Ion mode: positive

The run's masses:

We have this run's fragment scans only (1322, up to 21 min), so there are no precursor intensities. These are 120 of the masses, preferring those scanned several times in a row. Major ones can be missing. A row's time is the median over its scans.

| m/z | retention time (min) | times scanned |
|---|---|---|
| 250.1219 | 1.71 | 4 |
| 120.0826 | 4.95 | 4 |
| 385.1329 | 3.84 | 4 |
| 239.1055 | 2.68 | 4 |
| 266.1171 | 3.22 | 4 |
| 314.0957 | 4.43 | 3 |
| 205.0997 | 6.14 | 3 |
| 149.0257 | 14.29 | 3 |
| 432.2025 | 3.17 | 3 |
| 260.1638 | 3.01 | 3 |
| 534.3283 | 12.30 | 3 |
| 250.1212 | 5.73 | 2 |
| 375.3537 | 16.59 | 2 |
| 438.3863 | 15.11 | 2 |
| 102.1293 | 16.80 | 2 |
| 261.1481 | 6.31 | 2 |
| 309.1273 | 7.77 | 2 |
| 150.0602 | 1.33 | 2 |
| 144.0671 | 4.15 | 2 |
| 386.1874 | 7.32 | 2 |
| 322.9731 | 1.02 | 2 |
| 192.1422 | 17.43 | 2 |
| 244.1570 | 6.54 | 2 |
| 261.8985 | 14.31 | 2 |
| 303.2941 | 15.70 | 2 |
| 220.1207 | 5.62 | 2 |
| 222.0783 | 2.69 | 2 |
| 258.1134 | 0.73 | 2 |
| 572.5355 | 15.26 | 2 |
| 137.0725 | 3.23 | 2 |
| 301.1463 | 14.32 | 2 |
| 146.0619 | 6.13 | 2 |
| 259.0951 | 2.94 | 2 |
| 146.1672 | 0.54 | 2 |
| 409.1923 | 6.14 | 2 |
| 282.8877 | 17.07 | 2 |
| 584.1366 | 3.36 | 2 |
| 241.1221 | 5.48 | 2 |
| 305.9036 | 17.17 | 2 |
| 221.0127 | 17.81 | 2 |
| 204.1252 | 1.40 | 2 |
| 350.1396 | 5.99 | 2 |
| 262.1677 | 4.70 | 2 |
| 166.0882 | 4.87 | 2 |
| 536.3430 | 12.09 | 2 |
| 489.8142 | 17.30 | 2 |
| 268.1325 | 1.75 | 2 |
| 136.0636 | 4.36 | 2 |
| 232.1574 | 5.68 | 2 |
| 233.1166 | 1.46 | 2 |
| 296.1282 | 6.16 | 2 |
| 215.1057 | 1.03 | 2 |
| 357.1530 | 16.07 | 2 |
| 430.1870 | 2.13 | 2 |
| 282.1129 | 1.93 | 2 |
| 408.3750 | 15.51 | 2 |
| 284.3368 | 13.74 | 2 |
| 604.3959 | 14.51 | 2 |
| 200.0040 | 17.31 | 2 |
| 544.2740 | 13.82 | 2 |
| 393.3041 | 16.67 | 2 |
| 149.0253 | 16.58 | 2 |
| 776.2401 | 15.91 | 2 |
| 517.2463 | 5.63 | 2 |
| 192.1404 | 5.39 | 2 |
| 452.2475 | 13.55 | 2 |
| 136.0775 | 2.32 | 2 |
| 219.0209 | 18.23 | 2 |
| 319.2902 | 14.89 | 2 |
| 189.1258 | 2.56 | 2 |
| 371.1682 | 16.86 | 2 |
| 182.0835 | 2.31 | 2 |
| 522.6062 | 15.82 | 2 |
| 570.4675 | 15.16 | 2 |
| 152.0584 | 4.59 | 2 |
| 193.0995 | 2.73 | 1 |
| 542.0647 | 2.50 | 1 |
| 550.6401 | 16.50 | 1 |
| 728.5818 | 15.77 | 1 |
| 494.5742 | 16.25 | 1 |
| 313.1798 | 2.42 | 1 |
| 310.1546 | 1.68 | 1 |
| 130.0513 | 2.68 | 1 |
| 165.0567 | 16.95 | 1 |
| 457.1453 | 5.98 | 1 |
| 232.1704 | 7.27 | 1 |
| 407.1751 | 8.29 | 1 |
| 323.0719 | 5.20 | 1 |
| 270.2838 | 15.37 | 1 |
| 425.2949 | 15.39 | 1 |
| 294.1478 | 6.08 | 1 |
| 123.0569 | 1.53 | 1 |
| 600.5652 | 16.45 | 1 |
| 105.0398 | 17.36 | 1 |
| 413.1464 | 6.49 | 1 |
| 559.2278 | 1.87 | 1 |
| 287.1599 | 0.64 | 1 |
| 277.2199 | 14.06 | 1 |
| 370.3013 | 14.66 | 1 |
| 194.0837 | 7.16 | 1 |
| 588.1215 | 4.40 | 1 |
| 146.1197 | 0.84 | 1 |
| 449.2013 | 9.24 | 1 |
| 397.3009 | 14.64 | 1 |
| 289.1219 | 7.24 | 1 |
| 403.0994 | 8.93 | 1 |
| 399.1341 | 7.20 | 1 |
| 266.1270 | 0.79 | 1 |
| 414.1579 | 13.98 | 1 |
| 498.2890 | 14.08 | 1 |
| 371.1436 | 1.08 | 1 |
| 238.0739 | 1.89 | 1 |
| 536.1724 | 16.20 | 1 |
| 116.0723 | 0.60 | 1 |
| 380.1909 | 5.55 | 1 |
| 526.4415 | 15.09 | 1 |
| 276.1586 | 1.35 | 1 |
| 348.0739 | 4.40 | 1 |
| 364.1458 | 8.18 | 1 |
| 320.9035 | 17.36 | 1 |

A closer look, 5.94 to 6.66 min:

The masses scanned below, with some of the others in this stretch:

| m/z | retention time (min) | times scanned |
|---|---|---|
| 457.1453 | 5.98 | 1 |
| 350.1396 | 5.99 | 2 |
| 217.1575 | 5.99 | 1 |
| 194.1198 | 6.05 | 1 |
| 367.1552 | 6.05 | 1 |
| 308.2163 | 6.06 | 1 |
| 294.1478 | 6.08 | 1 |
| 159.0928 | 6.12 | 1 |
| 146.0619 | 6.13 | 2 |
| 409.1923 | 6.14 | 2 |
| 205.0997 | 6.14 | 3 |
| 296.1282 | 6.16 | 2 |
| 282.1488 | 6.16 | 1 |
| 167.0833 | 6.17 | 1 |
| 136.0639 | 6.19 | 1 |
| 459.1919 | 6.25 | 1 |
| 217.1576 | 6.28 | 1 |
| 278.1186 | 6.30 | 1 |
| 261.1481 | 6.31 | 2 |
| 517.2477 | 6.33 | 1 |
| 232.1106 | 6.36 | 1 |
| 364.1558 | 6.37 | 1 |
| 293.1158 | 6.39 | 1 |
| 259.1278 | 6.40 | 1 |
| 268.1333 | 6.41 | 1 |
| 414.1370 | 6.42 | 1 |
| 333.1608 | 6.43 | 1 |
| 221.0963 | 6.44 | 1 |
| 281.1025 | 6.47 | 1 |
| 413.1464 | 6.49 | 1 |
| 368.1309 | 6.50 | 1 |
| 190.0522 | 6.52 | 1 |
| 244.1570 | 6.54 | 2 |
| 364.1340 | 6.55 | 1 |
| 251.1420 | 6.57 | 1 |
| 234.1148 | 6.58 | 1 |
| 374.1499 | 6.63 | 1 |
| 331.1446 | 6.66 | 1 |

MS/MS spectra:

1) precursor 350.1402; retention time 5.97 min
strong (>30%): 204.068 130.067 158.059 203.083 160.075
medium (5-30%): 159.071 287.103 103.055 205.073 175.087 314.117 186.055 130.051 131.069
C16H20N3O6+; most likely C16H19N3O6 as [M+H]+. No structure assigned.
Fragment ions:
  314.117 = C16H16N3O4+ (2 H2O lost)
  287.103 = C15H15N2O4+ (CH5NO2 lost)
  203.083 = C11H11N2O2+ (C5H9NO4 lost)
  186.055 = C11H8NO2+ (C5H12N2O4 lost)
  175.087 = C10H11N2O+ (C6H9NO5 lost)
  160.075 = C10H10NO+ (C6H10N2O5 lost)
  158.059 = C10H8NO+ (C6H12N2O5 lost)
  130.067 = C9H8N+
  130.051 = C5H8NO3+
  103.055 = C8H7+
Ranked candidates for C16H19N3O6 [M+H]+:
  NC(CCC(=O)NC(Cc1c[nH]c2ccc(O)cc12)C(=O)O)C(=O)O: 15%
  other: 85%

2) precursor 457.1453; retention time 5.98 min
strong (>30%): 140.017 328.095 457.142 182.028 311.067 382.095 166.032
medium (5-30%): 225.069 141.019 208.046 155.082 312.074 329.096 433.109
[M+H]+ of C18H24N4O8S; a weak lead is acetaminophen glutathione conjugate, CC(=O)Nc1ccc(O)c(SCC(NC(=O)CCC(N)C(=O)O)C(=O)NCC(=O)O)c1 or something close to it.
Fragment ions:
  457.142 = precursor
  382.095 = C17H20NO7S+ (CH5N3O lost)
  328.095 = C13H18N3O5S+ (C5H7NO3 lost)
  208.046 = C6H10NO7+
  166.032 = C8H8NOS+
  155.082 = C7H11N2O2+
  140.017 = C6H6NOS+

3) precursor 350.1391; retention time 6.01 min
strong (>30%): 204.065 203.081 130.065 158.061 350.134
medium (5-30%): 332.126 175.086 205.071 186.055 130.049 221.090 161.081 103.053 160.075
C16H20N3O6+; most likely C16H19N3O6 as [M+H]+. No structure assigned.
Fragment ions:
  350.134 = precursor
  332.126 = C16H18N3O5+ (H2O lost)
  204.065 = C11H10NO3+ (C5H10N2O3 lost)
  203.081 = C11H11N2O2+ (C5H9NO4 lost)
  186.055 = C11H8NO2+ (C5H12N2O4 lost)
  175.086 = C10H11N2O+ (C6H9NO5 lost)
  161.081 = C7H13O4+ (C9H7N3O2 lost)
  160.075 = C10H10NO+ (C6H10N2O5 lost)
  158.061 = C10H8NO+ (C6H12N2O5 lost)
  130.065 = C9H8N+
  130.049 = C5H8NO3+
  103.053 = C8H7+
Ranked candidates for C16H19N3O6 [M+H]+:
  NC(CCC(=O)NC(Cc1c[nH]c2ccc(O)cc12)C(=O)O)C(=O)O: 16%
  other: 84%

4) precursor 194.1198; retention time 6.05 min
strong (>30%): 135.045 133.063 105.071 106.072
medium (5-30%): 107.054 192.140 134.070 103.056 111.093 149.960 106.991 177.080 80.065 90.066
Ion formula C11H16NO2+; adduct and structure open.
Fragment ions:
  135.045 = C8H7O2+ (C3H9N lost)
  133.063 = C9H9O+ (C2H7NO lost)
  105.071 = C8H9+ (C3H7NO2 lost)
  103.056 = C8H7+ (C3H9NO2 lost)

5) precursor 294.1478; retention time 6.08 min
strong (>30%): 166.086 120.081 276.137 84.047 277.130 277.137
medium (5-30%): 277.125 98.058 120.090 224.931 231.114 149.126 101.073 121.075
C14H20N3O4+; most likely C14H19N3O4 as [M+H]+. No structure assigned. Class: Carboxylic acids and derivatives.
Fragment ions:
  276.137 = C14H18N3O3+ (H2O lost)
  231.114 = C13H15N2O2+ (CH5NO2 lost)
  166.086 = C9H12NO2+ (C5H8N2O2 lost)
  121.075 = C7H9N2+ (C7H11NO4 lost)
  120.081 = C8H10N+ (C6H10N2O4 lost)
  101.073 = C4H9N2O+ (C10H11NO3 lost)
  98.058 = C5H8NO+ (C9H12N2O3 lost)
Ranked candidates for C14H19N3O4 [M+H]+:
  Gln-Phe, NC(=O)CCC(N)C(=O)NC(Cc1ccccc1)C(=O)O: 7%
  NC(=O)C(Cc1ccccc1)NC(=O)CCC(N)C(=O)O: 7%
  Ala-Gly-Phe, CC(N)C(=O)NCC(=O)NC(Cc1ccccc1)C(=O)O: 3%
  other: 83%

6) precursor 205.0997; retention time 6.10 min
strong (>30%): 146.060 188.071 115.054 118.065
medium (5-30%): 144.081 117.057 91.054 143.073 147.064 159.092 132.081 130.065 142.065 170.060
Ion formula C11H13N2O2+; adduct and structure open. Class: Indoles and derivatives.
Fragment ions:
  188.071 = C11H10NO2+ (NH3 lost)
  170.060 = C11H8NO+ (H2O + NH3 lost)
  159.092 = C10H11N2+ (CH2O2 lost)
  146.060 = C9H8NO+ (C2H5NO lost)
  144.081 = C10H10N+ (CH3NO2 lost)
  142.065 = C10H8N+ (CH5NO2 lost)
  132.081 = C9H10N+ (C2H3NO2 lost)
  130.065 = C9H8N+ (C2H5NO2 lost)
  118.065 = C8H8N+ (C3H5NO2 lost)
  115.054 = C9H7+ (C2H6N2O2 lost)
  91.054 = C7H7+ (C4H6N2O2 lost)

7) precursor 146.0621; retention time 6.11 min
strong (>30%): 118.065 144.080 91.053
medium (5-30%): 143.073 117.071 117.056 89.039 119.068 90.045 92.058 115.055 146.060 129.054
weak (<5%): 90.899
Ion formula C9H8NO+; adduct and structure open. Class: Indoles and derivatives. Possibly formed in the source.
Fragment ions:
  146.060 = precursor
  118.065 = C8H8N+ (CO lost)
  91.053 = C7H7+ (C2HNO lost)
  89.039 = C7H5+ (C2H3NO lost)

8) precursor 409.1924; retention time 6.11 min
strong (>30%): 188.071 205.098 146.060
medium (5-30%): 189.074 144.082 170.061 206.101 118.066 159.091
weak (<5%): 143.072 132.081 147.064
Ion formula C22H25N4O4+; adduct and structure open. Class: Indoles and derivatives.
Fragment ions:
  205.098 = C11H13N2O2+
  188.071 = C11H10NO2+
  170.061 = C11H8NO+
  159.091 = C10H11N2+
  146.060 = C9H8NO+
  144.082 = C10H10N+
  118.066 = C8H8N+

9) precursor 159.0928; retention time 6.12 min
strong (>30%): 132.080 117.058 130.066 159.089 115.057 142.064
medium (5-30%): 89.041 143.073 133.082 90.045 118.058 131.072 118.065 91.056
C10H11N2+; most likely C10H10N2 as [M+H]+. No structure assigned. Class: Indoles and derivatives.
Fragment ions:
  142.064 = C10H8N+ (NH3 lost)
  132.080 = C9H10N+ (HCN lost)
  130.066 = C9H8N+ (CH3N lost)
  118.065 = C8H8N+ (C2H3N lost)
  91.056 = C7H7+ (C3H4N2 lost)
  89.041 = C7H5+ (C3H6N2 lost)
Ranked candidates for C10H10N2 [M+H]+:
  1,2,3,4-tetrahydropyrrolo[2,3-b]indole, c1ccc2c3c([nH]c2c1)NCC3: 39%
  3-(aziridin-2-yl)-1H-indole, c1ccc2c(C3CN3)c[nH]c2c1: 10%
  2-(1H-indol-3-yl)ethanimine, N=CCc1c[nH]c2ccccc12: 6%
  other: 45%

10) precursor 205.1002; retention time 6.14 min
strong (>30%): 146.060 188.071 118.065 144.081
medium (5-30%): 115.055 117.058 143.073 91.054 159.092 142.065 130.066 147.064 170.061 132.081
Ion formula C11H13N2O2+; adduct and structure open. Class: Indoles and derivatives. This scan alone may not settle the call.
Fragment ions:
  188.071 = C11H10NO2+ (NH3 lost)
  170.061 = C11H8NO+ (H2O + NH3 lost)
  159.092 = C10H11N2+ (CH2O2 lost)
  146.060 = C9H8NO+ (C2H5NO lost)
  144.081 = C10H10N+ (CH3NO2 lost)
  142.065 = C10H8N+ (CH5NO2 lost)
  132.081 = C9H10N+ (C2H3NO2 lost)
  130.066 = C9H8N+ (C2H5NO2 lost)
  118.065 = C8H8N+ (C3H5NO2 lost)
  115.055 = C9H7+ (C2H6N2O2 lost)
  91.054 = C7H7+ (C4H6N2O2 lost)

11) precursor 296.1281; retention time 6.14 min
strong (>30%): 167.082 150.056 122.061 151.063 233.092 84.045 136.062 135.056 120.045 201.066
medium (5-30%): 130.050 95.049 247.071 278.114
C13H18N3O5+; most likely C13H17N3O5 as [M+H]+. No structure assigned. Class: Carboxylic acids and derivatives.
Fragment ions:
  278.114 = C13H16N3O4+ (H2O lost)
  247.071 = C12H11N2O4+
  233.092 = C12H13N2O3+ (CH5NO2 lost)
  201.066 = C11H9N2O2+
  167.082 = C8H11N2O2+ (C5H7NO3 lost)
  150.056 = C8H8NO2+ (C5H10N2O3 lost)
  136.062 = C4H10NO4+ (C9H8N2O lost)
  135.056 = C7H7N2O+ (C6H11NO4 lost)
  130.050 = C5H8NO3+ (C8H10N2O2 lost)
  122.061 = C7H8NO+ (C6H10N2O4 lost)
  120.045 = C7H6NO+ (C6H12N2O4 lost)
  95.049 = C6H7O+
  84.045 = C4H6NO+
Ranked candidates for C13H17N3O5 [M+H]+:
  COC(=O)c1ccc(NNC(=O)CCC(N)C(=O)O)cc1 (in silico): 19%
  other: 81%

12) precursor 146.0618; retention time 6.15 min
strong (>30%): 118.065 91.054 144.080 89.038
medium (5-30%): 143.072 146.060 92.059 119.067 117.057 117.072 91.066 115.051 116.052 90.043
Ion formula C9H8NO+; adduct and structure open. Possibly formed in the source.
Fragment ions:
  146.060 = precursor
  118.065 = C8H8N+ (CO lost)
  91.054 = C7H7+ (C2HNO lost)
  89.038 = C7H5+ (C2H3NO lost)

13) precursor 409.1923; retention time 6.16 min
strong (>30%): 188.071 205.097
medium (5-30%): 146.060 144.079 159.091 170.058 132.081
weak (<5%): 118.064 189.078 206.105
Ion formula C22H25N4O4+; adduct and structure open. Class: Indoles and derivatives.
Fragment ions:
  205.097 = C11H13N2O2+
  188.071 = C11H10NO2+
  159.091 = C10H11N2+
  146.060 = C9H8NO+
  144.079 = C10H10N+
  132.081 = C9H10N+
  118.064 = C8H8N+

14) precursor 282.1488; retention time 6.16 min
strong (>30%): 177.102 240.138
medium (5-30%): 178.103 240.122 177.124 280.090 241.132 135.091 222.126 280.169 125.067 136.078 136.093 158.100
Neutral losses: C2H2O to 240.138. No confident formula. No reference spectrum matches.

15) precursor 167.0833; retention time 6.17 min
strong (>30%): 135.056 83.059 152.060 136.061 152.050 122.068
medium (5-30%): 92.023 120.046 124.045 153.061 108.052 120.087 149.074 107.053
C8H11N2O2+; most likely C8H10N2O2 as [M+H]+. No structure assigned.

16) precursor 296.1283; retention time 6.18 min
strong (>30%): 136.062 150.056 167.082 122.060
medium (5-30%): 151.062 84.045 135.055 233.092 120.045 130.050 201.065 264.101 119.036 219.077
C13H18N3O5+; most likely C13H17N3O5 as [M+H]+. No structure assigned. Class: Carboxylic acids and derivatives.
Fragment ions:
  264.101 = C12H14N3O4+ (CH4O lost)
  233.092 = C12H13N2O3+ (CH5NO2 lost)
  219.077 = C11H11N2O3+ (C2H7NO2 lost)
  201.065 = C11H9N2O2+
  167.082 = C8H11N2O2+ (C5H7NO3 lost)
  150.056 = C8H8NO2+ (C5H10N2O3 lost)
  136.062 = C4H10NO4+ (C9H8N2O lost)
  135.055 = C7H7N2O+ (C6H11NO4 lost)
  130.050 = C5H8NO3+ (C8H10N2O2 lost)
  122.060 = C7H8NO+ (C6H10N2O4 lost)
  120.045 = C7H6NO+ (C6H12N2O4 lost)
  84.045 = C4H6NO+
Ranked candidates for C13H17N3O5 [M+H]+:
  COC(=O)c1ccc(NNC(=O)CCC(N)C(=O)O)cc1 (in silico): 19%
  other: 81%

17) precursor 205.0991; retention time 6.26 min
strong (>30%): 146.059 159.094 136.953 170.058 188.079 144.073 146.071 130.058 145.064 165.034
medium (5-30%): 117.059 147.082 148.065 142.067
C11H13N2O2+; most likely C11H12N2O2 as [M+H]+. No structure assigned. Some main peaks are unassigned, so the spectrum may be mixed.

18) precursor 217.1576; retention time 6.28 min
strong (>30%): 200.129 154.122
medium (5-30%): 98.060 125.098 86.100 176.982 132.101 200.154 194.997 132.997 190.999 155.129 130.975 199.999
Tentative composition C10H21N2O3+. Class: Carboxylic acids and derivatives.
Fragment ions:
  200.129 = C10H18NO3+ (NH3 lost)
  154.122 = C9H16NO+ (CH5NO2 lost)
  132.101 = C6H14NO2+ (C4H7NO lost)
  98.060 = C5H8NO+ (C5H13NO2 lost)

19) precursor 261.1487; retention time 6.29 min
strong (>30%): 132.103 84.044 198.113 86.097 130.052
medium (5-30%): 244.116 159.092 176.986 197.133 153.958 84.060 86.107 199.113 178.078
[M+H]+ of C11H20N2O5; a weak lead is gamma-Glutamylleucine, CC(C)CC(NC(=O)CCC(N)C(=O)O)C(=O)O or something close to it. Class: Carboxylic acids and derivatives.
Fragment ions:
  244.116 = C11H18NO5+ (NH3 lost)
  198.113 = C10H16NO3+ (CH5NO2 lost)
  159.092 = C10H11N2+
  132.103 = C6H14NO2+ (C5H7NO3 lost)
  86.097 = C5H12N+ (C6H9NO5 lost)
  84.044 = C4H6NO+ (C7H15NO4 lost)
Ranked candidates for C11H20N2O5 [M+H]+:
  gamma-Glutamylleucine, CC(C)CC(NC(=O)CCC(N)C(=O)O)C(=O)O: 42%
  gamma-Glu-Ile, CCC(C)C(NC(=O)CCC(N)C(=O)O)C(=O)O: 26%
  2-[[(4S)-4-amino-4-carboxybutanoyl]amino]hexanoic acid, CCCCC(NC(=O)CCC(N)C(=O)O)C(=O)O: 5%
  Glu-Leu, CC(C)CC(NC(=O)C(N)CCC(=O)O)C(=O)O: 3%
  other: 24%

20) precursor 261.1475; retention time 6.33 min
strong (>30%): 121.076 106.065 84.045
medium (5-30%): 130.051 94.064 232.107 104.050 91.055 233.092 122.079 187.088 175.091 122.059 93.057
[M+H]+ of C11H20N2O5; a weak lead is gamma-Glutamylleucine, CC(C)CC(NC(=O)CCC(N)C(=O)O)C(=O)O or something close to it. Class: Carboxylic acids and derivatives. This scan alone may not settle the call.
Fragment ions:
  130.051 = C5H8NO3+ (C6H13NO2 lost)
  122.059 = C7H8NO+
  121.076 = C7H9N2+
  106.065 = C7H8N+
  104.050 = C7H6N+
  94.064 = C6H8N+ (C5H13NO5 lost)
  91.055 = C7H7+
  84.045 = C4H6NO+ (C7H15NO4 lost)
Ranked candidates for C11H20N2O5 [M+H]+:
  gamma-Glutamylleucine, CC(C)CC(NC(=O)CCC(N)C(=O)O)C(=O)O: 22%
  gamma-Glu-Ile, CCC(C)C(NC(=O)CCC(N)C(=O)O)C(=O)O: 17%
  2-[[(4S)-4-amino-4-carboxybutanoyl]amino]hexanoic acid, CCCCC(NC(=O)CCC(N)C(=O)O)C(=O)O: 4%
  other: 57%

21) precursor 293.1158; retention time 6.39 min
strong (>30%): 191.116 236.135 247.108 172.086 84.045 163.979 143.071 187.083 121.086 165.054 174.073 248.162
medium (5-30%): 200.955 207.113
Tentative composition C14H17N2O5+.

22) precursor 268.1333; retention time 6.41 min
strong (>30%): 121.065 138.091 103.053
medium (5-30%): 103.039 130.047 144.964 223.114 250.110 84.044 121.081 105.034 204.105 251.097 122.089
Fragments with one fitting formula: 103.039 C4H7O3+. Ranked ion formulas (unconfirmed): C10H23NO5P+, score 0.15. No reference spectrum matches.

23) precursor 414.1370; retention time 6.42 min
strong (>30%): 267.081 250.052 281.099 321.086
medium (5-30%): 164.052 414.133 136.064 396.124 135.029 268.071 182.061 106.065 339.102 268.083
Neutral losses: H2O to 396.124, C2H5NO2 to 339.102. Ranked ion formulas (unconfirmed): C17H24N3O7S+, score 0.39. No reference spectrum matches.

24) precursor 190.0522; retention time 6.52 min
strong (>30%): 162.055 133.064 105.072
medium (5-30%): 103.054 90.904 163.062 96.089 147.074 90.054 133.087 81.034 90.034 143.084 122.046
C10H8NO3+; most likely C10H7NO3 as [M+H]+. No structure assigned. Some main peaks are unassigned, so the spectrum may be mixed.

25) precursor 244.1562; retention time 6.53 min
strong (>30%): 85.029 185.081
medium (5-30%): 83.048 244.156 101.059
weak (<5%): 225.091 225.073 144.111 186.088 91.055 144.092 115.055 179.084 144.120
Ion formula C12H22NO4+; adduct and structure open. Class: Fatty Acyls.
Fragment ions:
  244.156 = precursor
  185.081 = C9H13O4+ (C3H9N lost)
  101.059 = C5H9O2+ (C7H13NO2 lost)
  85.029 = C4H5O2+ (C8H17NO2 lost)
  83.048 = C5H7O+ (C7H15NO3 lost)

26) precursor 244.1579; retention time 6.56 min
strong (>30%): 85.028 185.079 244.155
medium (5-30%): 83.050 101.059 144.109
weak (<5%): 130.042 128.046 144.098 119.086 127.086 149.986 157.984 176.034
Ion formula C12H22NO4+; adduct and structure open. Class: Fatty Acyls.
Fragment ions:
  244.155 = precursor
  185.079 = C9H13O4+ (C3H9N lost)
  101.059 = C5H9O2+ (C7H13NO2 lost)
  85.028 = C4H5O2+ (C8H17NO2 lost)
  83.050 = C5H7O+ (C7H15NO3 lost)

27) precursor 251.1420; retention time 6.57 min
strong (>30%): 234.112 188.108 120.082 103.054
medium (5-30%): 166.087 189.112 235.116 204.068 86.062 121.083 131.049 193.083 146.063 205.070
C13H19N2O3+; most likely C13H18N2O3 as [M+H]+. No structure assigned. Class: Carboxylic acids and derivatives.
Fragment ions:
  234.112 = C13H16NO3+ (NH3 lost)
  188.108 = C12H14NO+ (CH5NO2 lost)
  166.087 = C9H12NO2+ (C4H7NO lost)
  131.049 = C9H7O+ (C4H12N2O2 lost)
  120.082 = C8H10N+ (C5H9NO3 lost)
  103.054 = C8H7+ (C5H12N2O3 lost)
  86.062 = C4H8NO+ (C9H11NO2 lost)
Ranked candidates for C13H18N2O3 [M+H]+:
  2-(4-aminobutanoylamino)-3-phenylpropanoic acid, NCCCC(=O)NC(Cc1ccccc1)C(=O)O (in silico): 21%
  other: 79%

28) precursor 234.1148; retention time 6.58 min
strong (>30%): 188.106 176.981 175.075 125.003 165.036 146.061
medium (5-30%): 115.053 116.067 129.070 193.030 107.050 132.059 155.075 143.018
Comes out with scan 27, and the two masses fit one molecule, C13H18N2O3, as [M+H]+ there and [M+H-NH3]+ here. So this ion is probably C13H16NO3+.

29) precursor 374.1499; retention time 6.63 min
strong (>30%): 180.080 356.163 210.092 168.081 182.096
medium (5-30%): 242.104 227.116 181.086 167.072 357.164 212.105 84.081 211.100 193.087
Neutral losses: C5H8O4 to 242.104. Fragments with one fitting formula: 84.081 C5H10N+. Often a marker: 84.081 (lysine or pipecolate immonium); isomers are possible. No confident formula. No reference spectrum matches.

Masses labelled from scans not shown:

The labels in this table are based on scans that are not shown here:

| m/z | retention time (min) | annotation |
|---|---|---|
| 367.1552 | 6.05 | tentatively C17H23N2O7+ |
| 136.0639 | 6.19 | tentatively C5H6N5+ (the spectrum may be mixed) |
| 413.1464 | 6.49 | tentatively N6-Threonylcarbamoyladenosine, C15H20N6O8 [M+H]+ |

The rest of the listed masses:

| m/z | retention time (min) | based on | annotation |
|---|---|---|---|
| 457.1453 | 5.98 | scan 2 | tentatively acetaminophen glutathione conjugate or an isomer, C18H24N4O8S [M+H]+ |
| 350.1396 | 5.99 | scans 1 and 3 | probably C16H19N3O6 [M+H]+ |
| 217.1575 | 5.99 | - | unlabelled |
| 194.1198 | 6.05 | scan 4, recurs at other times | C11H16NO2+ (perhaps background, or a peak's tail) |
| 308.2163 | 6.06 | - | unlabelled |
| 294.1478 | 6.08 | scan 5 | probably C14H19N3O4 [M+H]+ |
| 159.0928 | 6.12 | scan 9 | probably C10H10N2 [M+H]+ |
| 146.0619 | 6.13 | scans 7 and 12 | C9H8NO+ |
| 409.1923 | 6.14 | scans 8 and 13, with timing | probably [2M+H]+ of the molecule that gives 205.0997 (C11H12N2O2) |
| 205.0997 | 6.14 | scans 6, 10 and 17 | probably C11H12N2O2 [M+H]+ (the spectrum may be mixed) |
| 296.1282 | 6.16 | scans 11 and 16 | probably C13H17N3O5 [M+H]+ |
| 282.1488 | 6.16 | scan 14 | unlabelled |
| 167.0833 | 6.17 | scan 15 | probably C8H10N2O2 [M+H]+ |
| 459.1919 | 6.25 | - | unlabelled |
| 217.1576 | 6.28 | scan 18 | tentatively C10H21N2O3+ |
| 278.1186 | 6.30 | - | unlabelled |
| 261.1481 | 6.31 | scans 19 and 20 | tentatively gamma-Glutamylleucine or an isomer, C11H20N2O5 [M+H]+ |
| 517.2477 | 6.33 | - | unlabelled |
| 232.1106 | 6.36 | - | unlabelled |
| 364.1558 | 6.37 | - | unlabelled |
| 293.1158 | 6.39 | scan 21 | tentatively C14H17N2O5+ |
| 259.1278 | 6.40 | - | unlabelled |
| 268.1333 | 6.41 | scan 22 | unlabelled |
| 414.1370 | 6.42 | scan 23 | unlabelled |
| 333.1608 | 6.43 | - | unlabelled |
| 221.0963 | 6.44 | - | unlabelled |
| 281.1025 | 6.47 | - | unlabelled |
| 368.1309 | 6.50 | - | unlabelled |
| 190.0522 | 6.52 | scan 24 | probably C10H7NO3 [M+H]+ (the spectrum may be mixed) |
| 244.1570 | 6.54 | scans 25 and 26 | C12H22NO4+ |
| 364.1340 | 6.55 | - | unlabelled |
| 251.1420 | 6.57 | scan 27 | probably C13H18N2O3 [M+H]+ |
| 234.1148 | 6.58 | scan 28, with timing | probably [M+H-NH3]+ of the molecule that gives 251.1420 (C13H18N2O3) |
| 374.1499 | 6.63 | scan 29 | unlabelled |
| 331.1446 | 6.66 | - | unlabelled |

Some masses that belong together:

- At 6.14 min, 2 masses probably come from one molecule, C11H12N2O2: 205.0997 [M+H]+ and 409.1923 [2M+H]+.
- At 6.57 min, 2 masses probably come from one molecule, C13H18N2O3: 251.1420 [M+H]+ and 234.1148 [M+H-NH3]+.